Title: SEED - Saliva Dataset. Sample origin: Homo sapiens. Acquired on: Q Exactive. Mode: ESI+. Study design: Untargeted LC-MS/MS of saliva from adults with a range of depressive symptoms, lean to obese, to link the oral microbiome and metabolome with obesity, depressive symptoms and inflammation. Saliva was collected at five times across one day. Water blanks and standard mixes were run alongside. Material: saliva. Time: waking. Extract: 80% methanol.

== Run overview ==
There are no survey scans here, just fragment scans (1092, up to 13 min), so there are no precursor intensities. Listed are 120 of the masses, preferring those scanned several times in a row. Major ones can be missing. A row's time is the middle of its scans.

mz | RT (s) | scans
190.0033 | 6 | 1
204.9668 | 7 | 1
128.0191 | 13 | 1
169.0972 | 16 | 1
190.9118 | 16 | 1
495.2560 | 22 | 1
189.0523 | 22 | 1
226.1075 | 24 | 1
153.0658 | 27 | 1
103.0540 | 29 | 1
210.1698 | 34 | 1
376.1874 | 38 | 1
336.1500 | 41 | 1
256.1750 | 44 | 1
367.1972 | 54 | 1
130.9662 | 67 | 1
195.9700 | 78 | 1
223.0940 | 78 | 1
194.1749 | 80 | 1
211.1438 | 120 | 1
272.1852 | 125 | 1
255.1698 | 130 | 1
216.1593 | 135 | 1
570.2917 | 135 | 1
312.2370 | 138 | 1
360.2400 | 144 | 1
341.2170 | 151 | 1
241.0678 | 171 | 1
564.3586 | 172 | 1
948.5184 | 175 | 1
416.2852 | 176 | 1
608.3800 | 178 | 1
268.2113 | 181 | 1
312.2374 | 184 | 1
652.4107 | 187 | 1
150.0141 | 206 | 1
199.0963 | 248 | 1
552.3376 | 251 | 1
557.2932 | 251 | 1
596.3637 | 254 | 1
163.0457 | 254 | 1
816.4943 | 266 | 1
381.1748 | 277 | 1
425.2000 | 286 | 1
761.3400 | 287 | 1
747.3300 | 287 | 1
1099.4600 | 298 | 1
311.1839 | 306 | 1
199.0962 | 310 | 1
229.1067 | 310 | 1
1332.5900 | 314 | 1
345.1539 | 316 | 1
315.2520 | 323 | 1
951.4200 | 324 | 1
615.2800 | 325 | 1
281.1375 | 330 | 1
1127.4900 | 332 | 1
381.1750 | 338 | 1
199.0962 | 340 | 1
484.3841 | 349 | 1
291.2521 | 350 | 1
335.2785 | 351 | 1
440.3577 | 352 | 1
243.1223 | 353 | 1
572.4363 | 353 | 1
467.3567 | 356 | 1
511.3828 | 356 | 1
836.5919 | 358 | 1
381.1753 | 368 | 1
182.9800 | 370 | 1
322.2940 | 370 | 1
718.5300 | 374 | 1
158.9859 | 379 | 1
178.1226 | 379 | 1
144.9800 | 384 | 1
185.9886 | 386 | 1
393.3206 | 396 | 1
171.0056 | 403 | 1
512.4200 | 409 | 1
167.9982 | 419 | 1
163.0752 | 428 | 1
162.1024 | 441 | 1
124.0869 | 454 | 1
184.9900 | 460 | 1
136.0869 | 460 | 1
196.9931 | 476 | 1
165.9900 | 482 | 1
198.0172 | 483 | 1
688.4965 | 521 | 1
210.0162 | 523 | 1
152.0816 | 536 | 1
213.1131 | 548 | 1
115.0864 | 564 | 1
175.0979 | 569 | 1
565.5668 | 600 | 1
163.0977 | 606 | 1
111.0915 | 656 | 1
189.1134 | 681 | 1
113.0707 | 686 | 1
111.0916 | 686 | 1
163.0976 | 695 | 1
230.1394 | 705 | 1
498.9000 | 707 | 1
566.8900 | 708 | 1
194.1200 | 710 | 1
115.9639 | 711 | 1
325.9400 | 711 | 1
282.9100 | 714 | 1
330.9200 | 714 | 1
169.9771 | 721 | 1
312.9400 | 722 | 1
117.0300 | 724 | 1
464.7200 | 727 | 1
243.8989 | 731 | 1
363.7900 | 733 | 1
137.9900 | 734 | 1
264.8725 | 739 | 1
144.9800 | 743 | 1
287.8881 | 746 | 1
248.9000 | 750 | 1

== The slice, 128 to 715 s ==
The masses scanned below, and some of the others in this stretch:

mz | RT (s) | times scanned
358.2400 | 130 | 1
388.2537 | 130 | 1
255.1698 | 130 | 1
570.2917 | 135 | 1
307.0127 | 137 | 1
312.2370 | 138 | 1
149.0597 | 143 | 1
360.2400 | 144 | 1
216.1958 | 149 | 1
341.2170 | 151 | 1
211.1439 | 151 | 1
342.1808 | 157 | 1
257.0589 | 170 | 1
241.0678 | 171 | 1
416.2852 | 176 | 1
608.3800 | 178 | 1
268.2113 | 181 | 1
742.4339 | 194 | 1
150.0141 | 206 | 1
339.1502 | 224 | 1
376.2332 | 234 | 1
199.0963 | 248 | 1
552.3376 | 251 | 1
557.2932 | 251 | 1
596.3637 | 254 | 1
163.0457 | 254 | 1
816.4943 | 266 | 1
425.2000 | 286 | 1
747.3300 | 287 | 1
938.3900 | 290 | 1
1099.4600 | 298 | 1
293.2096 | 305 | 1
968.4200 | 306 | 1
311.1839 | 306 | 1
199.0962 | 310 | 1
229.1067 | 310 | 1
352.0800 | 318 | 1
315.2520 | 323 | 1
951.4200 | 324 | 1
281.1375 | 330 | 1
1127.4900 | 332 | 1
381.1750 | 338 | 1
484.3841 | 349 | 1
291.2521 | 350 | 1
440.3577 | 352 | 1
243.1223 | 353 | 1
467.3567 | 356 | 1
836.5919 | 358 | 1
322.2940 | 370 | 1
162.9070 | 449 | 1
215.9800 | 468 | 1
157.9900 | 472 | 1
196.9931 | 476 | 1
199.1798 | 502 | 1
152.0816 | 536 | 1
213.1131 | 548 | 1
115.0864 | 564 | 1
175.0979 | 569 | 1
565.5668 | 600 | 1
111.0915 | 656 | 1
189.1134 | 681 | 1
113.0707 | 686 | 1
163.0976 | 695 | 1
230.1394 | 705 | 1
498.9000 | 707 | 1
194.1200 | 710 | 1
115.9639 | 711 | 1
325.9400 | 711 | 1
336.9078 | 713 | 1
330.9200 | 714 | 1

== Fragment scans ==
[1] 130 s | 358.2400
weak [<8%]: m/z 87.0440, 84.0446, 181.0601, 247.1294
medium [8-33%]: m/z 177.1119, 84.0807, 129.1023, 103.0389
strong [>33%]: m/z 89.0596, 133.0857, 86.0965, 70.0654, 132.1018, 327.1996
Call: By mass alone: 133.0857 C6H13O3+, 132.1018 C6H14NO2+, 129.1023 C6H13N2O+, 103.0389 C4H7O3+, 89.0596 C4H9O2+, 87.0440 C4H7O2+, 86.0965 C5H12N+, 84.0807 C5H10N+, 84.0446 C4H6NO+, 70.0654 C4H8N+. Possible markers: 133.0857 (polyethylene glycol unit), 89.0596 (polyethylene glycol unit), 86.0965 (leucine or isoleucine immonium).

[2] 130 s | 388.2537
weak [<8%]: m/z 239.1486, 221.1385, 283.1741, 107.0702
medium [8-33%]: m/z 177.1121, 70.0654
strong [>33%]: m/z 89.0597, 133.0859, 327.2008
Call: [M+NH4]+ of C16H34O9, probably Octaethylene glycol, OCCOCCOCCOCCOCCOCCOCCOCCO. Likely class: Organooxygen compounds.
Annotated peaks: 89.0597 C4H9O2+ from *CCOCCO | 133.0859 C6H13O3+ from *CCOCCOCCO | 177.1121 C8H17O4+ from *CCOCCOCCOCCO | 327.2008 C14H31O8+ from *OCCOCCOCCOCCOCCOCCOCCO
Structure candidates for C16H34O9 [M+NH4]+, most likely first: 0.88 Octaethylene glycol, OCCOCCOCCOCCOCCOCCOCCOCCO | 0.12 something else

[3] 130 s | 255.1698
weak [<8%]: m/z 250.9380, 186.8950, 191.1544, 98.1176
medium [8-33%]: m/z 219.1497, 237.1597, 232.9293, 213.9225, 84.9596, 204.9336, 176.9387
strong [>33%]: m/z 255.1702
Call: The ion is C13H23N2O3+.

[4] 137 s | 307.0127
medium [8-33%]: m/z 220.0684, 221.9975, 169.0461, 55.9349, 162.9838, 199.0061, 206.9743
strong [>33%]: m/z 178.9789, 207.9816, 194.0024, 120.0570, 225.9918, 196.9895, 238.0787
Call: Tentative formulas, best first: C11H7N4O5S+, score 0.18.

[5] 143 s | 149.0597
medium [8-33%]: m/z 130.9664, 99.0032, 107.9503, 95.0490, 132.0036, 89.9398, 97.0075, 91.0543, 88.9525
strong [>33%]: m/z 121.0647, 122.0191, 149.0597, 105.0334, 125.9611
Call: The ion is C9H9O2+. Possibly formed in the source.

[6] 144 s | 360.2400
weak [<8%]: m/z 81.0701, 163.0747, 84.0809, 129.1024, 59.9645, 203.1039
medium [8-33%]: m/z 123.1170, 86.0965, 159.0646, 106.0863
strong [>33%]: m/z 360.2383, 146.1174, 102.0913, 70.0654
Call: By mass alone: 146.1174 C7H16NO2+, 129.1024 C6H13N2O+, 123.1170 C9H15+, 106.0863 C4H12NO2+, 102.0913 C5H12NO+, 86.0965 C5H12N+, 84.0809 C5H10N+, 81.0701 C6H9+, 70.0654 C4H8N+. Possible markers: 70.0654 (proline immonium).

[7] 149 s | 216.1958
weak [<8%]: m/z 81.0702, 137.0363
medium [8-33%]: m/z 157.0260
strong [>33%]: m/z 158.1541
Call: C12H26NO2+; most likely C12H25NO2 as [M+H]+. No structure assigned.
Annotated peaks: 81.0702 C6H9+ | 158.1541 C9H20NO+ (loss of C3H6O)
Structure candidates for C12H25NO2 [M+H]+, most likely first: 0.11 N-(1-hydroxypropyl)nonanamide, CCCCCCCCC(=O)NC(O)CC | 0.89 something else

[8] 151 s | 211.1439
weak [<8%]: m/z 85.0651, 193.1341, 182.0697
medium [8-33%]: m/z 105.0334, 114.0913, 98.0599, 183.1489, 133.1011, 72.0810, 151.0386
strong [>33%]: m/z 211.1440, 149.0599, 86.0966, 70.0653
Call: The ion is C11H19N2O2+. Likely class: Carboxylic acids and derivatives.
Annotated peaks: 70.0653 C4H8N+ | 72.0810 C4H10N+ | 85.0651 C5H9O+ | 86.0966 C5H12N+ | 98.0599 C5H8NO+ | 105.0334 C7H5O+ | 114.0913 C6H12NO+ (loss of C5H7NO) | 133.1011 C10H13+ (loss of CH6N2O2) | 183.1489 C10H19N2O+ (loss of CO) | 193.1341 C11H17N2O+ (loss of H2O) | 211.1440 C11H19N2O2+ (precursor)

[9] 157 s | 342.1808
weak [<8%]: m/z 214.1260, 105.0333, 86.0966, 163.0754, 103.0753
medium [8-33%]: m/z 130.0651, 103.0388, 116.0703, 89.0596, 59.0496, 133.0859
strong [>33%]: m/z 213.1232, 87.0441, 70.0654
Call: Best ion formula, uncertain: C19H24N3O3+.
Annotated peaks: 59.0496 C3H7O+ | 70.0654 C4H8N+ | 86.0966 C5H12N+ | 87.0441 C4H7O2+ | 103.0388 C4H7O3+ | 105.0333 C7H5O+ | 116.0703 C5H10NO2+ | 130.0651 C9H8N+ | 213.1232 C10H17N2O3+

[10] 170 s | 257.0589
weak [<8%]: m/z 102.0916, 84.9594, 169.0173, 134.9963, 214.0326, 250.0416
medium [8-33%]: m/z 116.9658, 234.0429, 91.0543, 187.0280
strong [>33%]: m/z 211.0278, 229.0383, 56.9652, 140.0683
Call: By mass alone: 91.0543 C7H7+.

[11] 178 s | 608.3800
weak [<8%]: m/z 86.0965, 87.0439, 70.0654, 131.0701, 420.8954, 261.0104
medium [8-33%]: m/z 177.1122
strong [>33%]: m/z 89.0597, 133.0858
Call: Tentative formulas, best first: C33H54NO9+, score 0.37. By mass alone: 133.0858 C6H13O3+, 89.0597 C4H9O2+, 87.0439 C4H7O2+, 86.0965 C5H12N+, 70.0654 C4H8N+. Possible markers: 133.0858 (polyethylene glycol unit), 89.0597 (polyethylene glycol unit).

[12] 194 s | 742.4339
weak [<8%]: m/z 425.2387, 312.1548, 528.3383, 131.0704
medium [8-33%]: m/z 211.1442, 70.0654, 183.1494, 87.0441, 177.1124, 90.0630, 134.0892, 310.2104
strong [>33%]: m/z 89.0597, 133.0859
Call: C34H60N7O11+; most likely C34H59N7O11 as [M+H]+. No structure assigned. Likely class: Carboxylic acids and derivatives. A better scan would help confirm this.
Annotated peaks: 70.0654 C4H8N+ | 87.0441 C4H7O2+ | 89.0597 C4H9O2+ | 131.0704 C6H11O3+ | 133.0859 C6H13O3+ | 177.1124 C8H17O4+ | 183.1494 C10H19N2O+ | 211.1442 C11H19N2O2+ | 312.1548 C14H22N3O5+

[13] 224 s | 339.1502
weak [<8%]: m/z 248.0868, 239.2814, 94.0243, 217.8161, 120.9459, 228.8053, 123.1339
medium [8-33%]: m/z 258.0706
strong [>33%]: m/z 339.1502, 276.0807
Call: Tentatively CN(C)CCCC1(c2ccc(F)cc2)OC(=O)c2cc(C#N)ccc21 (C20H19FN2O2, [M+H]+).
Annotated peaks: 248.0868 C17H11FN+ (loss of C3H9NO2) | 258.0706 C18H9FN+ | 276.0807 C18H11FNO+ | 339.1502 C20H20FN2O2+ (precursor)
Structure candidates for C20H19FN2O2 [M+H]+, most likely first: 0.51 CN(C)CCCC1(c2ccc(F)cc2)OC(=O)c2cc(C#N)ccc21 | 0.49 something else

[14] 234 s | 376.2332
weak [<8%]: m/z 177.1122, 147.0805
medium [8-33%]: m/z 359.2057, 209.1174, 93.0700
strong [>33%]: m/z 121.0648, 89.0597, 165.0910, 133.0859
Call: [M+NH4]+ of C18H30O7, probably OCCOCCOCCOCCOCCOCCOc1ccccc1.
Annotated peaks: 89.0597 C4H9O2+ from *CCOCCO | 93.0700 C7H9+ | 121.0648 C8H9O+ from *CCOc1ccccc1 | 133.0859 C6H13O3+ from *CCOCCOCCO | 147.0805 C10H11O+ | 165.0910 C10H13O2+ from *CCOCCOc1ccccc1 | 177.1122 C8H17O4+ from *CCOCCOCCOCCO | 359.2057 C18H31O7+ (loss of NH3)
Structure candidates for C18H30O7 [M+NH4]+, most likely first: 0.78 OCCOCCOCCOCCOCCOCCOc1ccccc1 | 0.22 something else

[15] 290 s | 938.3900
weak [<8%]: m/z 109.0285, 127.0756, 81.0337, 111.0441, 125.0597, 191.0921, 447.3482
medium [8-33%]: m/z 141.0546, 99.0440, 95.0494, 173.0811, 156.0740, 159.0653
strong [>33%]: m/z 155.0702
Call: By mass alone: 159.0653 C7H11O4+, 155.0702 C8H11O3+, 141.0546 C7H9O3+, 127.0756 C7H11O2+, 109.0285 C6H5O2+, 99.0440 C5H7O2+, 95.0494 C6H7O+, 81.0337 C5H5O+.

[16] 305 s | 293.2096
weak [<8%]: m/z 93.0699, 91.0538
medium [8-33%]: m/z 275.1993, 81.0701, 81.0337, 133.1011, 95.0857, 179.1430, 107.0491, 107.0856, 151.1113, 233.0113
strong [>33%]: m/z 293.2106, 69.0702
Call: Best ion formula, uncertain: C18H29O3+. A better scan would help confirm this.
Annotated peaks: 69.0702 C5H9+ | 81.0337 C5H5O+ | 81.0701 C6H9+ | 91.0538 C7H7+ | 93.0699 C7H9+ | 95.0857 C7H11+ | 107.0491 C7H7O+ | 107.0856 C8H11+ | 133.1011 C10H13+ | 151.1113 C10H15O+ | 179.1430 C12H19O+ | 293.2106 C18H29O3+ (precursor)

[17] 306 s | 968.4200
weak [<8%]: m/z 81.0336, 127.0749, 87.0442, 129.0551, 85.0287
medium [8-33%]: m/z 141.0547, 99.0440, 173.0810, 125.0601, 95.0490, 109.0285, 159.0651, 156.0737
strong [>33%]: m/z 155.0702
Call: By mass alone: 173.0810 C8H13O4+, 159.0651 C7H11O4+, 155.0702 C8H11O3+, 141.0547 C7H9O3+, 125.0601 C7H9O2+, 109.0285 C6H5O2+, 99.0440 C5H7O2+, 95.0490 C6H7O+, 81.0336 C5H5O+.

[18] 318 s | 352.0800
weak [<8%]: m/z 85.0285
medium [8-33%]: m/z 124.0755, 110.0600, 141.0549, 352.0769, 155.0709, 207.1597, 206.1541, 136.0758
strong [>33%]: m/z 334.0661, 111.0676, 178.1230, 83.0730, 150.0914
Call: By mass alone: 150.0914 C9H12NO+, 141.0549 C7H9O3+, 136.0758 C8H10NO+, 124.0755 C7H10NO+, 110.0600 C6H8NO+, 85.0285 C4H5O2+.

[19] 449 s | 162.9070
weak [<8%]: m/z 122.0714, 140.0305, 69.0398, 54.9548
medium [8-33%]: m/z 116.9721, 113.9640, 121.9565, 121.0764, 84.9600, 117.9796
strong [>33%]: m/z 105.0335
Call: Not annotated.

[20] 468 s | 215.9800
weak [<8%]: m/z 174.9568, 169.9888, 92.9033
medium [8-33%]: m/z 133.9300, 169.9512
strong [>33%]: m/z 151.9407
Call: Likely inorganic or metal-containing ion.

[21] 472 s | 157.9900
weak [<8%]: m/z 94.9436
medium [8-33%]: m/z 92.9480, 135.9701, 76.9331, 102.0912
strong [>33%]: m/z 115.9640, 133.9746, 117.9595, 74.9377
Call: Likely inorganic or metal-containing ion.

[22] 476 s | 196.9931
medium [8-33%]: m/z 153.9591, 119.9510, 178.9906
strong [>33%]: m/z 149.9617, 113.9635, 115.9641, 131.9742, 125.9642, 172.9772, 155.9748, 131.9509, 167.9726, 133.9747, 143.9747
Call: Likely inorganic or metal-containing ion.

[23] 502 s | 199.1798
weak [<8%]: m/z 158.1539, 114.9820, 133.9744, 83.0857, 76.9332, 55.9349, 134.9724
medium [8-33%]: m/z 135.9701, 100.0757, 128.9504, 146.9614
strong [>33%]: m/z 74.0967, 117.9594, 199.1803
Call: C11H23N2O+; most likely C11H22N2O as [M+H]+. No structure assigned. A better scan would help confirm this.
Annotated peaks: 74.0967 C4H12N+ | 83.0857 C6H11+ | 100.0757 C5H10NO+ (loss of C6H13N) | 158.1539 C9H20NO+ (loss of C2H3N) | 199.1803 C11H23N2O+ (precursor)
Structure candidates for C11H22N2O [M+H]+, most likely first: 0.31 3-cyclohexyl-1,1-diethylurea, CCN(CC)C(=O)NC1CCCCC1 | 0.69 something else

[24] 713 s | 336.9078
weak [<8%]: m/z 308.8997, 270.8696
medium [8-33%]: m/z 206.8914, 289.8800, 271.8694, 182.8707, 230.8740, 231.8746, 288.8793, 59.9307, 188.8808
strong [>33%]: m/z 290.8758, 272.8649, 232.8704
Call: Likely inorganic or metal-containing ion.

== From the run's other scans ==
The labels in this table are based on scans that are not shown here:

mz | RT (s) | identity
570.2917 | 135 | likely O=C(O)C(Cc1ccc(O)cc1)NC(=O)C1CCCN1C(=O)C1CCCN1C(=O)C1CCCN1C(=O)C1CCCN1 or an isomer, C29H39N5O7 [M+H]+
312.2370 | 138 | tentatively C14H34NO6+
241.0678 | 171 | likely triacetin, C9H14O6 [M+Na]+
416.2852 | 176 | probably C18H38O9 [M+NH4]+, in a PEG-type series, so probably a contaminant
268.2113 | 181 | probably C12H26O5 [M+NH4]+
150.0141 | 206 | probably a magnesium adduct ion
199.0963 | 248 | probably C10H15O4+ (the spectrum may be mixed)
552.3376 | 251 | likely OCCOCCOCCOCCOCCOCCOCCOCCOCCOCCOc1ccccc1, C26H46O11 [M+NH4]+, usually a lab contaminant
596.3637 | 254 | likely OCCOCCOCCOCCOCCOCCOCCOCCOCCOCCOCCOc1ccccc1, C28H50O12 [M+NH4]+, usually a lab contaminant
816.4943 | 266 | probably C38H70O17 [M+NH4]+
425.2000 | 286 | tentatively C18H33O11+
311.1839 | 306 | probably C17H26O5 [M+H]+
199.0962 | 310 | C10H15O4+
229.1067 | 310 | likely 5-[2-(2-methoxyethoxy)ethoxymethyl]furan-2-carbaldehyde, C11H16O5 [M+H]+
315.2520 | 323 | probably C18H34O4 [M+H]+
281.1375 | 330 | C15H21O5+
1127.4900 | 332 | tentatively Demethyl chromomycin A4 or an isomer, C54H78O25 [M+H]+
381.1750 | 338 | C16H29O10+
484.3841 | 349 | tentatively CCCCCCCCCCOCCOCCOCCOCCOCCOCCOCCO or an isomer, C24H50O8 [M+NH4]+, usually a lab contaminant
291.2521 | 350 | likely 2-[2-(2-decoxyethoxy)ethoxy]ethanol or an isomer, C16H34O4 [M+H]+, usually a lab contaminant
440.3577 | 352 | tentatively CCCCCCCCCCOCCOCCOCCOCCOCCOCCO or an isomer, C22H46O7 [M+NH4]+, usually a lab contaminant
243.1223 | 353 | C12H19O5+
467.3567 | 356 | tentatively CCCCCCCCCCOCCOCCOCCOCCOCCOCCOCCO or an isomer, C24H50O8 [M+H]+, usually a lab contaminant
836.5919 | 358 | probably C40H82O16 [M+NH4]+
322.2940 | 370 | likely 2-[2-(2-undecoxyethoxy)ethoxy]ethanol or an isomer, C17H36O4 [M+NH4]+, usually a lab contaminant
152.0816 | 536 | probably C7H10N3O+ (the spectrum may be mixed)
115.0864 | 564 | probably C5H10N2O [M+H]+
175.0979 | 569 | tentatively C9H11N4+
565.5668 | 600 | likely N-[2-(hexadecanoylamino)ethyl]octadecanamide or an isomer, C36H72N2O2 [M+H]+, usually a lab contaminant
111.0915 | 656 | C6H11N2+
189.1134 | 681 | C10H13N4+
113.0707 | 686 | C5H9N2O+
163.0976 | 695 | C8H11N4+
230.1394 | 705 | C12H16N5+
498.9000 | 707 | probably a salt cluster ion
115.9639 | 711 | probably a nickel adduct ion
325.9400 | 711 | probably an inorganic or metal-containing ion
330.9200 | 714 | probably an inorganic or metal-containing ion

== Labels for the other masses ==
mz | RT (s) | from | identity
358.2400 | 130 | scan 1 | unknown
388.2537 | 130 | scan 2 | likely Octaethylene glycol, C16H34O9 [M+NH4]+, usually a lab contaminant
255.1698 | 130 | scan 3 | probably C13H23N2O3+
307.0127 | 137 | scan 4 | unknown
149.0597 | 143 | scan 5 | probably C9H9O2+
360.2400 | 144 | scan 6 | unknown
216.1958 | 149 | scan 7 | probably C12H25NO2 [M+H]+
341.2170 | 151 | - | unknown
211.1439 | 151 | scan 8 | C11H19N2O2+
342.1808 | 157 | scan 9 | tentatively C19H24N3O3+
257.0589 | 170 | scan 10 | unknown
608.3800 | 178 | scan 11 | unknown
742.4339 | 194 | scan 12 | probably C34H59N7O11 [M+H]+
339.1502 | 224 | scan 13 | tentatively CN(C)CCCC1(c2ccc(F)cc2)OC(=O)c2cc(C#N)ccc21, C20H19FN2O2 [M+H]+
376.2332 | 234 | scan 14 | likely OCCOCCOCCOCCOCCOCCOc1ccccc1, C18H30O7 [M+NH4]+, usually a lab contaminant
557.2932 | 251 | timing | probably [M+Na]+ of the molecule that gives 552.3376 (likely OCCOCCOCCOCCOCCOCCOCCOCCOCCOCCOc1ccccc1), usually a lab contaminant
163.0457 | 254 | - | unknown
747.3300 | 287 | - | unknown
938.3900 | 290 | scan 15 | unknown
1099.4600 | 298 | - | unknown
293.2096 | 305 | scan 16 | tentatively C18H29O3+
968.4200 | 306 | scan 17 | unknown
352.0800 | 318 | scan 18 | unknown
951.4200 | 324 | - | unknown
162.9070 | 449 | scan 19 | unknown
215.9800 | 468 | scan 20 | probably an inorganic or metal-containing ion
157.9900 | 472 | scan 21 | probably an inorganic or metal-containing ion
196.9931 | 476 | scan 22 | probably an inorganic or metal-containing ion
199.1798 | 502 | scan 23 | probably C11H22N2O [M+H]+
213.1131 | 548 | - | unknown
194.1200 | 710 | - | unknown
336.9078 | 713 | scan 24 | probably an inorganic or metal-containing ion

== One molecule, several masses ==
- At 251 s, 2 masses probably come from one molecule, likely OCCOCCOCCOCCOCCOCCOCCOCCOCCOCCOc1ccccc1 (C26H46O11), usually a lab contaminant: 552.3376 [M+NH4]+ and 557.2932 [M+Na]+.